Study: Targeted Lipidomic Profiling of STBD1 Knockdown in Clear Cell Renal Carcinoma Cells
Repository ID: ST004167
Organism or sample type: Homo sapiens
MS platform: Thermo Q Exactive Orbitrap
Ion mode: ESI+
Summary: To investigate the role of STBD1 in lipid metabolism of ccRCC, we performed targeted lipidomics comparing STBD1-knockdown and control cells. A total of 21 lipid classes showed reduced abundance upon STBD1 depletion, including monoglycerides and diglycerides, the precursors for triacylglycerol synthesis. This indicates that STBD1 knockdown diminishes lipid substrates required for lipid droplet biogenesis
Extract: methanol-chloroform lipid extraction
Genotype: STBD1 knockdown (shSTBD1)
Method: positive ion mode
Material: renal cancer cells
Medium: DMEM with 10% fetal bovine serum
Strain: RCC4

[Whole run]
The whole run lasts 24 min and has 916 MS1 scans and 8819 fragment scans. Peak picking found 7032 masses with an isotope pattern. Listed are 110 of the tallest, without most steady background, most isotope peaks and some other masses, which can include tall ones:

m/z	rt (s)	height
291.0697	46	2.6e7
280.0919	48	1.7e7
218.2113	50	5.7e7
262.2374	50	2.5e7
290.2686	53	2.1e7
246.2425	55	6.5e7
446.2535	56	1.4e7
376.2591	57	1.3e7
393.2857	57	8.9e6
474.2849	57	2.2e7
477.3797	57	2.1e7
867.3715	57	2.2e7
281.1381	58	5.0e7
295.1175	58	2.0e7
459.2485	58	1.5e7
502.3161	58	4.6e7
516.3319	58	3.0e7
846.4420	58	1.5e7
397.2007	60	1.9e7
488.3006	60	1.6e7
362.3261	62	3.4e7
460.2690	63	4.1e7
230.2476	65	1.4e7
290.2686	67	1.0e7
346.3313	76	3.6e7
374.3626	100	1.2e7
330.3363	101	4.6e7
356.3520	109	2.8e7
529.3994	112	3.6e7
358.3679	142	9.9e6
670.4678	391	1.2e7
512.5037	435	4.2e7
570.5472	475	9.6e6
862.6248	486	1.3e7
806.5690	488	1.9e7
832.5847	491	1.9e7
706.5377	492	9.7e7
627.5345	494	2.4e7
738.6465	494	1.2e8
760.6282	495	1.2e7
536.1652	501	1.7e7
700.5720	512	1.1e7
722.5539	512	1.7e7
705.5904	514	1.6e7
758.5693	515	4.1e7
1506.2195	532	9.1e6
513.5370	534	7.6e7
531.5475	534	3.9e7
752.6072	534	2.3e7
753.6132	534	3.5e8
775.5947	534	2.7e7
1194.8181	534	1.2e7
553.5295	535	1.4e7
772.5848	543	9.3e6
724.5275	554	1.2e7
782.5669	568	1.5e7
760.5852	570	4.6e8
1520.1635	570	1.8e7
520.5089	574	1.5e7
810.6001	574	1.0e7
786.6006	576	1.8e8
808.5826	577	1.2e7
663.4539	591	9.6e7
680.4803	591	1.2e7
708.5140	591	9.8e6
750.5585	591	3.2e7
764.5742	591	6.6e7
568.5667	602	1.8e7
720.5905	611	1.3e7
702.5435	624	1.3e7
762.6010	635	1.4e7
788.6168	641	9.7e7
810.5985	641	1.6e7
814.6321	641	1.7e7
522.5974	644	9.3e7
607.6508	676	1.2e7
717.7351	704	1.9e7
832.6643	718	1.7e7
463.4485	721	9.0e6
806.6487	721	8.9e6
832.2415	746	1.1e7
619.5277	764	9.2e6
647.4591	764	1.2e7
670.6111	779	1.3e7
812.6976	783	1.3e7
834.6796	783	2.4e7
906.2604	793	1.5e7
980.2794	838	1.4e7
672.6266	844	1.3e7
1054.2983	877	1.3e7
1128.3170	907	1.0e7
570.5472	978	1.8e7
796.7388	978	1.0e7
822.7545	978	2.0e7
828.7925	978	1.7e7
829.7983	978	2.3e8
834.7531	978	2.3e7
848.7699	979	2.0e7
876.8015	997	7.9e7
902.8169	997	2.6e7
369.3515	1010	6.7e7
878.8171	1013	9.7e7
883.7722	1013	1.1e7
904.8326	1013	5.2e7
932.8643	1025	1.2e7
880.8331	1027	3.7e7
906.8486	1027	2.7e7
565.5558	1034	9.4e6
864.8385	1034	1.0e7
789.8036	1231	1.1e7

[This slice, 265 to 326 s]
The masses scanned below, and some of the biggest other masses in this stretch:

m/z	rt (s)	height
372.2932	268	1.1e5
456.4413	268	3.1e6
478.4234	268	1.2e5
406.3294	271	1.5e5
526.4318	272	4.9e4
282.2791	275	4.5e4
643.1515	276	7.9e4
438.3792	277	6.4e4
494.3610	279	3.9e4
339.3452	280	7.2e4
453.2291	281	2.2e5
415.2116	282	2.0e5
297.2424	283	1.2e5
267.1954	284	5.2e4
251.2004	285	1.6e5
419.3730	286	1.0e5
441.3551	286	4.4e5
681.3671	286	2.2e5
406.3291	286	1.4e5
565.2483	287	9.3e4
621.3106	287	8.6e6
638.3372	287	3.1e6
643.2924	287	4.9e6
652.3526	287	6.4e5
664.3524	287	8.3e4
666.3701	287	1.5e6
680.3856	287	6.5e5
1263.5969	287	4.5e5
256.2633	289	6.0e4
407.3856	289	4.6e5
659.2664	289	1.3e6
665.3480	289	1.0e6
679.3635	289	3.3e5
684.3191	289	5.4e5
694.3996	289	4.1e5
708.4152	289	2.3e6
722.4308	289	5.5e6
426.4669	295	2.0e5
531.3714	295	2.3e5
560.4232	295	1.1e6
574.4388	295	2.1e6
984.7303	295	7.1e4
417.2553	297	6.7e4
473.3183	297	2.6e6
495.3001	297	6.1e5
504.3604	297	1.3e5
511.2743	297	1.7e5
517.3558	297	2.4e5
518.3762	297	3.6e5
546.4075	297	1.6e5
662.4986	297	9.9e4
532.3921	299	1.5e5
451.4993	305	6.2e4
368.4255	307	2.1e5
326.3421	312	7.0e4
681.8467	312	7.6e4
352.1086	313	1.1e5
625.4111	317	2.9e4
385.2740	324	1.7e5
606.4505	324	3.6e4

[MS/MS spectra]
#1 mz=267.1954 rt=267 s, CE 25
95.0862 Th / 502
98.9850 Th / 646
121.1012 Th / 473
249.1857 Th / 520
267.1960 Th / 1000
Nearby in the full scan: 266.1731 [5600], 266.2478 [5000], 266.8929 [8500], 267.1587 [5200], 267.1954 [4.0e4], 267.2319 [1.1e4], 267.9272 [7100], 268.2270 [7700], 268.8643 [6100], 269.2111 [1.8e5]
Best ion formula, uncertain: C16H27O3+.
Possible structures for C16H26O3 [M+H]+ (probability): CC(CO)C1CCC(C)C2CCC3(C)C=CC12OO3 (0.12); COC12CC(C)(C)CCC3(CCCCCC3=C1O)O2 (0.04); CC1(C)CCCC(C2(O)CCC3C(=O)OCC3C2)C1 (0.04); not listed (0.80)
Peak formulas, by exact mass: 95.0862 C7H11+; 121.1012 C9H13+; 249.1857 C16H25O2+ (H2O lost); 267.1960 precursor

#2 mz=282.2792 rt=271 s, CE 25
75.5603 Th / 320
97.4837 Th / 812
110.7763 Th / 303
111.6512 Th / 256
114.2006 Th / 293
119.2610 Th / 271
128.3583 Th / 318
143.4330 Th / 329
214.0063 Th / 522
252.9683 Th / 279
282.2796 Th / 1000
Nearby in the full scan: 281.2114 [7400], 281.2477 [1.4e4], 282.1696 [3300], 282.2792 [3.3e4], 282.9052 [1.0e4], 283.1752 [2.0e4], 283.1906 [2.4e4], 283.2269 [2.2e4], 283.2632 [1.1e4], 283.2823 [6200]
Ion formula C18H36NO+; adduct and structure open. This scan alone may not settle the call. Some main peaks are unassigned, so the spectrum may be mixed.

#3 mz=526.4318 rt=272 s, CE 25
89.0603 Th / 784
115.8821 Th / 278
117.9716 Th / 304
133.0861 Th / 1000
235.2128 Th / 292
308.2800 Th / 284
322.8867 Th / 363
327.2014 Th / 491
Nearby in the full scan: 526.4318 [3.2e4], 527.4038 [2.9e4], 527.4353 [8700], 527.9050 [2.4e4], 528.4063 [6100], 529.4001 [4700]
Ion formula C27H60NO8+; adduct and structure open. This scan alone may not settle the call.

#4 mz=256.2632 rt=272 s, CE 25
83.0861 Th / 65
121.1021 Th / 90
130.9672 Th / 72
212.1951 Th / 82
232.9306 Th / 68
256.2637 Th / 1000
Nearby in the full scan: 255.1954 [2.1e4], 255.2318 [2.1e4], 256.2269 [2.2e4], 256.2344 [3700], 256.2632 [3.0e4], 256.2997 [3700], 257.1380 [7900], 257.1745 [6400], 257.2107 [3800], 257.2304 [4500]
Best ion formula, uncertain: C16H34NO+. This scan alone may not settle the call. The spectrum may be mixed.

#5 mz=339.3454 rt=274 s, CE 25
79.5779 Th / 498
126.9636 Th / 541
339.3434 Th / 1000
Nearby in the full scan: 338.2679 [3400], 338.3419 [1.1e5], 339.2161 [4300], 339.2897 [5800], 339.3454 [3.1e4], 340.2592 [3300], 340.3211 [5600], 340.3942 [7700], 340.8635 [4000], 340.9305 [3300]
Ion formula C22H44NO+; adduct and structure open. What was isolated is the M+1 isotope of that ion.

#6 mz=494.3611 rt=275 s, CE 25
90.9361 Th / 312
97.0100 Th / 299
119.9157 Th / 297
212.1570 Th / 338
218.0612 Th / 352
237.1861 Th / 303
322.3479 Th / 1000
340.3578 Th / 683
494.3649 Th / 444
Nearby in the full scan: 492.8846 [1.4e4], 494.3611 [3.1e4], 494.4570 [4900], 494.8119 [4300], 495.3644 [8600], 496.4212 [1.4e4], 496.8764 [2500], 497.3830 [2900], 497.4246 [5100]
Best ion formula, uncertain: C25H53NO6P+. This scan alone may not settle the call.
Peak formulas, by exact mass: 237.1861 C15H25O2+; 322.3479 C22H44N+; 340.3578 C22H46NO+; 494.3649 precursor

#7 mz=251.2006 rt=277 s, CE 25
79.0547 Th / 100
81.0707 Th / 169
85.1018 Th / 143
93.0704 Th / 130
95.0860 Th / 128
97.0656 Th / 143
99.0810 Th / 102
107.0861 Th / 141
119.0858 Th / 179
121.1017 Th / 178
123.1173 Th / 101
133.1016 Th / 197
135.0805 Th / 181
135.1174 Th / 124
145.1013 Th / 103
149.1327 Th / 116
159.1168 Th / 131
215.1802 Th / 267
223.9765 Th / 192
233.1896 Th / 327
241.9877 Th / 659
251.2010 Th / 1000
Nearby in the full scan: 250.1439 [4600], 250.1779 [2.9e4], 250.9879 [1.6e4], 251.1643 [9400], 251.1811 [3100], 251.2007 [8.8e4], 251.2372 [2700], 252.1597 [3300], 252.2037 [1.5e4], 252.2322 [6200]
Ion formula C16H27O2+; adduct and structure open.
Peak formulas, by exact mass: 79.0547 C6H7+; 81.0707 C6H9+; 85.1018 C6H13+; 93.0704 C7H9+; 95.0860 C7H11+; 97.0656 C6H9O+; 99.0810 C6H11O+; 107.0861 C8H11+; 119.0858 C9H11+; 121.1017 C9H13+; 123.1173 C9H15+; 133.1016 C10H13+; 135.0805 C9H11O+; 135.1174 C10H15+; 149.1327 C11H17+; 215.1802 C16H23+ (2 H2O lost); 251.2010 precursor

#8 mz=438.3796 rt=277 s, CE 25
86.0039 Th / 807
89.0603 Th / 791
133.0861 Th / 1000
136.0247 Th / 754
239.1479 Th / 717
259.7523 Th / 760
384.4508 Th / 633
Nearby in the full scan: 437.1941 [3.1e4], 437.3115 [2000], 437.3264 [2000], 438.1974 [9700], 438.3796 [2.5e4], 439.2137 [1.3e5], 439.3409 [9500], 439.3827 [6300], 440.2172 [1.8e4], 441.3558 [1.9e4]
Best ion formula, uncertain: C23H52NO6+. This scan alone may not settle the call.

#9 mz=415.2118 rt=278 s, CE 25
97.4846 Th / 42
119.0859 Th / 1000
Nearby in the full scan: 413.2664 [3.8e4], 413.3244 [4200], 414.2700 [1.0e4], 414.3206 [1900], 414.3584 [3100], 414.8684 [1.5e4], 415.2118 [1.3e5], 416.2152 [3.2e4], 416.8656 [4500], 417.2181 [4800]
Best ion formula, uncertain: C24H31O6+. This scan alone may not settle the call.
Possible structures (probability): Schizandrin, COc1cc2c(c(OC)c1OC)-c1c(cc(OC)c(OC)c1OC)CC(C)(O)C(C)C2 as [M+H-H2O]+ (0.28); CCc1ccc(C2OC3COC(c4ccc(CC)cc4)OC3C(C(O)CO)O2)cc1 as [M+H]+ (0.03); not listed (0.69)
Peak formulas, by exact mass: 119.0859 C9H11+

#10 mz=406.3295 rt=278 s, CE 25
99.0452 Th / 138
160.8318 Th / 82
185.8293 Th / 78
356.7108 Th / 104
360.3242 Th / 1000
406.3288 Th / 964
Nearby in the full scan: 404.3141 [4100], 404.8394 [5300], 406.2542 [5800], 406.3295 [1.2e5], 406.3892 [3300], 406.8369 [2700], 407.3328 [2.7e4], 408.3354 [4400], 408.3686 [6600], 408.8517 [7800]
Best ion formula, uncertain: C23H45NNaO3+.
Possible structures for C23H45NO3 [M+Na]+ (probability): Serinolamide A, CCCCCCCCCCCCCC=CCCC(=O)N(C)C(CO)COC (0.11); 11-(dodecanoylamino)undecanoic acid, CCCCCCCCCCCC(=O)NCCCCCCCCCCC(=O)O (0.03); not listed (0.86)
Peak formulas, by exact mass: 99.0452 C5H7O2+; 360.3242 C22H43NNaO+ (CH2O2 lost); 406.3288 precursor

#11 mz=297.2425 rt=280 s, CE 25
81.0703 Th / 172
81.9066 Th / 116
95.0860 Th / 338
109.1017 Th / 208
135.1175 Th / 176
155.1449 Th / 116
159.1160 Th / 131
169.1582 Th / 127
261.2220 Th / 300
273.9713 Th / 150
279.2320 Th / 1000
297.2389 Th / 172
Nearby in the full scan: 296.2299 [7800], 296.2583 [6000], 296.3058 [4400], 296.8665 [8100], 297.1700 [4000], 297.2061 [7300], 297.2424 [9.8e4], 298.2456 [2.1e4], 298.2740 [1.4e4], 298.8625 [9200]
Ion formula C18H33O3+; adduct and structure open.

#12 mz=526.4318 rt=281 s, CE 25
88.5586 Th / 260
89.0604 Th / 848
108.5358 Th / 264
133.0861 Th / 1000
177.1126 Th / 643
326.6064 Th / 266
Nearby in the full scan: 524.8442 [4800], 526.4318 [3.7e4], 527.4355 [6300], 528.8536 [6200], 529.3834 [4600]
Likely formula C27H56O8 ([M+NH4]+, ion C27H60NO8+).
Possible structures for C27H56O8 [M+NH4]+ (probability): CCCCCCCCCCCCCOCCOCCOCCOCCOCCOCCOCCO (0.19); CCCCCCCCCCCC(C)OCCOCCOCCOCCOCCOCCOCCO (in silico) (0.10); not listed (0.71)

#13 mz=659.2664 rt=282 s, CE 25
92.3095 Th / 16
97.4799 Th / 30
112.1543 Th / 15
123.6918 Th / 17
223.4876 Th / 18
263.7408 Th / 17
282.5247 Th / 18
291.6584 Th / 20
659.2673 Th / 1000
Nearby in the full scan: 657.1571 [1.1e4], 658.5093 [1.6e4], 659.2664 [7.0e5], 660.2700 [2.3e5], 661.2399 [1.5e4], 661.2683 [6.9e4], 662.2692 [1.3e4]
Ion formula C33H50KO7P2+; adduct and structure open. Another ion of the same compound would help confirm this.

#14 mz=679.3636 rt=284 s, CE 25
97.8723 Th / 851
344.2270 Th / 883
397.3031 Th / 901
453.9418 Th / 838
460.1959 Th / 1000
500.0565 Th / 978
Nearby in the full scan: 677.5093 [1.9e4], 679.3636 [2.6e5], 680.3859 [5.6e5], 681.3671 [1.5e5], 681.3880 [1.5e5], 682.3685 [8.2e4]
Best ion formula, uncertain: C35H57N2O7P2+. Another ion of the same compound would help confirm this.
Peak formulas, by exact mass: 460.1959 C25H34O4P2+•

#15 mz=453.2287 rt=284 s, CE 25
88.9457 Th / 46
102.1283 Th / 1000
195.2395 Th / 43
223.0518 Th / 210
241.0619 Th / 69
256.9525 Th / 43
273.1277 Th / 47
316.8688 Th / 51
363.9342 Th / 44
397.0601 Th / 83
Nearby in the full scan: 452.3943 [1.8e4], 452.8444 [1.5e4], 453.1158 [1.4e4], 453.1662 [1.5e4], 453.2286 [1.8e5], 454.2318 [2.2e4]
By mass alone: 102.1283 C6H16N+. Tentative formulas, best first: C28H29N4O2+, score 0.26.

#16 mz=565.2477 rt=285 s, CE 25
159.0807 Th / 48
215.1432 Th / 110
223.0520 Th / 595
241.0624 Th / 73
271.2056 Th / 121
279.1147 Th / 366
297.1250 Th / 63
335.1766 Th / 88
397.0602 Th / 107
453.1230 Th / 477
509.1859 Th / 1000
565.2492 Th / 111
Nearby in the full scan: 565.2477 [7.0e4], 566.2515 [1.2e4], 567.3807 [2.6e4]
Best ion formula, uncertain: C29H43O7P2+.

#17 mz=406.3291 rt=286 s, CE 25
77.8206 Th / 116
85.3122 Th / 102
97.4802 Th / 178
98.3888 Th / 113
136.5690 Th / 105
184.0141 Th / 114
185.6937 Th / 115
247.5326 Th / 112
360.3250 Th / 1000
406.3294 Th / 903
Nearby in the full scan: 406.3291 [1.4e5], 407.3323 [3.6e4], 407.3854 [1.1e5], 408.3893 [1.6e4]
Best ion formula, uncertain: C23H45NNaO3+. This scan alone may not settle the call.
Possible structures for C23H45NO3 [M+Na]+ (probability): Serinolamide A, CCCCCCCCCCCCCC=CCCC(=O)N(C)C(CO)COC (0.21); 11-(dodecanoylamino)undecanoic acid, CCCCCCCCCCCC(=O)NCCCCCCCCCCC(=O)O (0.03); not listed (0.76)
Peak formulas, by exact mass: 360.3250 C22H43NNaO+ (CH2O2 lost); 406.3294 precursor

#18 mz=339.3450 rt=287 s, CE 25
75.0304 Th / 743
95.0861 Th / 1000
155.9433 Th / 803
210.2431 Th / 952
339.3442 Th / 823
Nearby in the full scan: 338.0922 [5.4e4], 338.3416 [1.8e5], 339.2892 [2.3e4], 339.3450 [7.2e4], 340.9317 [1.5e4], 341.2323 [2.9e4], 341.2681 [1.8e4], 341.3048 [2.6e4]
Ion formula C22H44NO+; adduct and structure open. What was isolated is the M+1 isotope of that ion.

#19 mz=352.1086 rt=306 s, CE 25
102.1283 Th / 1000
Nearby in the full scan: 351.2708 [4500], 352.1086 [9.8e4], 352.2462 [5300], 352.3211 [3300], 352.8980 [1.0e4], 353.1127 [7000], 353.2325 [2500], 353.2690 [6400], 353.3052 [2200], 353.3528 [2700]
By mass alone: 102.1283 C6H16N+. Tentative formulas, best first: C9H22NO13+, score 0.60.

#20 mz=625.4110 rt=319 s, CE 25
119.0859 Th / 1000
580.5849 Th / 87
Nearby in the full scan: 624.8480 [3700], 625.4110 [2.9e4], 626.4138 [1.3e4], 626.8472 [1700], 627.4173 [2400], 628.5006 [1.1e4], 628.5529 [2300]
By mass alone: 119.0859 C9H11+. Tentative formulas, best first: C38H57O7+, score 0.21.

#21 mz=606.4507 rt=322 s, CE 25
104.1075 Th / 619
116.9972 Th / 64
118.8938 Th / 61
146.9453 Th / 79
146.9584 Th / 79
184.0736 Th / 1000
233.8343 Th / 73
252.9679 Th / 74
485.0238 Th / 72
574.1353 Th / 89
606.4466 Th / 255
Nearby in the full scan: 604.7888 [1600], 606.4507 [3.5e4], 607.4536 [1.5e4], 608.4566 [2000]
Lipid: LPC 24:1 (C32H64NO7P, [M+H]+). Double-bond position and branching are not determined.
Peak formulas, by exact mass: 104.1075 C5H14NO+; 184.0736 C5H15NO4P+; 606.4466 precursor

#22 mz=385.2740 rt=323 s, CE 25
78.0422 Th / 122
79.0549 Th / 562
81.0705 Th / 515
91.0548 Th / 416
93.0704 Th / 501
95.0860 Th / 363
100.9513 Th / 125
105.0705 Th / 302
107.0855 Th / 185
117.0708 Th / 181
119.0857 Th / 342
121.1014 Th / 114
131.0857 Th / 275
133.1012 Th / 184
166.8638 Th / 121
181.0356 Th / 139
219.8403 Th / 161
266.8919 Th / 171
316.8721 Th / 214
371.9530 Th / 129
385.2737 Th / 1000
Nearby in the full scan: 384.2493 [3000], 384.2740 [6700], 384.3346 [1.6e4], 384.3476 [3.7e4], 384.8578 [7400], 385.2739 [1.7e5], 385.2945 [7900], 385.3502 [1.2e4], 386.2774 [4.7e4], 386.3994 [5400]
Ion formula C25H37O3+; adduct and structure open. Possibly formed in the source.
Peak formulas, by exact mass: 79.0549 C6H7+; 81.0705 C6H9+; 91.0548 C7H7+; 93.0704 C7H9+; 95.0860 C7H11+; 105.0705 C8H9+; 107.0855 C8H11+; 117.0708 C9H9+; 119.0857 C9H11+; 121.1014 C9H13+; 131.0857 C10H11+; 133.1012 C10H13+; 385.2737 precursor

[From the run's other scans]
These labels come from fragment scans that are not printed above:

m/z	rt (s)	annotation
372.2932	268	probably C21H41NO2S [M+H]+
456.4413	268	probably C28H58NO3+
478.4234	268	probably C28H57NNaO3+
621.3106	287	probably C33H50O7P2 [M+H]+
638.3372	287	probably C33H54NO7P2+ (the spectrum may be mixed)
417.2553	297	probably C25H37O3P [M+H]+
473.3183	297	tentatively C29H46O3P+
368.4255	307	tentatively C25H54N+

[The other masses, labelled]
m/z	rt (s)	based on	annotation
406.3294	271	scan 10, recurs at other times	tentatively C23H45NNaO3+ (perhaps background, or a peak's tail)
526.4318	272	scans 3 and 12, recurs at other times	probably C27H56O8 [M+NH4]+ (perhaps background, or a peak's tail)
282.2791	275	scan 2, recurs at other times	probably C18H36NO+ (the spectrum may be mixed) (perhaps background, or a peak's tail)
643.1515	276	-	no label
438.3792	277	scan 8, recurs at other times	tentatively C23H52NO6+ (perhaps background, or a peak's tail)
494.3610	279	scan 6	tentatively C25H53NO6P+
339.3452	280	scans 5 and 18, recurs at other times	perhaps an isotope peak of C22H44NO+ (perhaps background, or a peak's tail)
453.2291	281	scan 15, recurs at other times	no label (perhaps background, or a peak's tail)
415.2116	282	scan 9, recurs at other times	tentatively C24H31O6+ (perhaps background, or a peak's tail)
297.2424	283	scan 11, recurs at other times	probably C18H33O3+ (perhaps background, or a peak's tail)
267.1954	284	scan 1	tentatively C16H27O3+
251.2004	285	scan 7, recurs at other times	C16H27O2+ (perhaps background, or a peak's tail)
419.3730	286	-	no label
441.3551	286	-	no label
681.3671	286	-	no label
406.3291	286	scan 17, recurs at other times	tentatively C23H45NNaO3+ (perhaps background, or a peak's tail)
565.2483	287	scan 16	tentatively C29H43O7P2+
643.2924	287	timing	probably [M+Na]+ of the molecule that gives 621.3106 (C33H50O7P2)
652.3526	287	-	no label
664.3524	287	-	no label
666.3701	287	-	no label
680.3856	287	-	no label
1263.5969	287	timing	probably [2M+Na]+ of the molecule that gives 621.3106 (C33H50O7P2)
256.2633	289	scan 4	tentatively C16H34NO+ (the spectrum may be mixed)
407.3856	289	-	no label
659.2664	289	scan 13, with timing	probably [M+K]+ of the molecule that gives 621.3106 (C33H50O7P2)
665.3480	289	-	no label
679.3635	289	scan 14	tentatively C35H57N2O7P2+
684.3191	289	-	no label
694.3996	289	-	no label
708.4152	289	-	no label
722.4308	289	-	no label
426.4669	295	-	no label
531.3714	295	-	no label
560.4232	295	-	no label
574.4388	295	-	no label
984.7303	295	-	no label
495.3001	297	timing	probably [M+Na]+ of the molecule that gives 473.3183 (tentatively C29H45O3P)
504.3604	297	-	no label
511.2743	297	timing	probably [M+K]+ of the molecule that gives 473.3183 (tentatively C29H45O3P)
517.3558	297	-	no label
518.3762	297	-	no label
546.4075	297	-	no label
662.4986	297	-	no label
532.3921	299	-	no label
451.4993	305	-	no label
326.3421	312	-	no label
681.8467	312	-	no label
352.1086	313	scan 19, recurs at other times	no label (perhaps background, or a peak's tail)
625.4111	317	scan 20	no label
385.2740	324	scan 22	C25H37O3+
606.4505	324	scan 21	LPC 24:1, C32H64NO7P [M+H]+

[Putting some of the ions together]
- At 287 s, 4 masses probably come from one molecule, C33H50O7P2: 621.3106 [M+H]+, 643.2924 [M+Na]+, 659.2664 [M+K]+ and 1263.5969 [2M+Na]+.
- At 297 s, 3 masses probably come from one molecule, C29H45O3P: 473.3183 [M+H]+, 495.3001 [M+Na]+ and 511.2743 [M+K]+.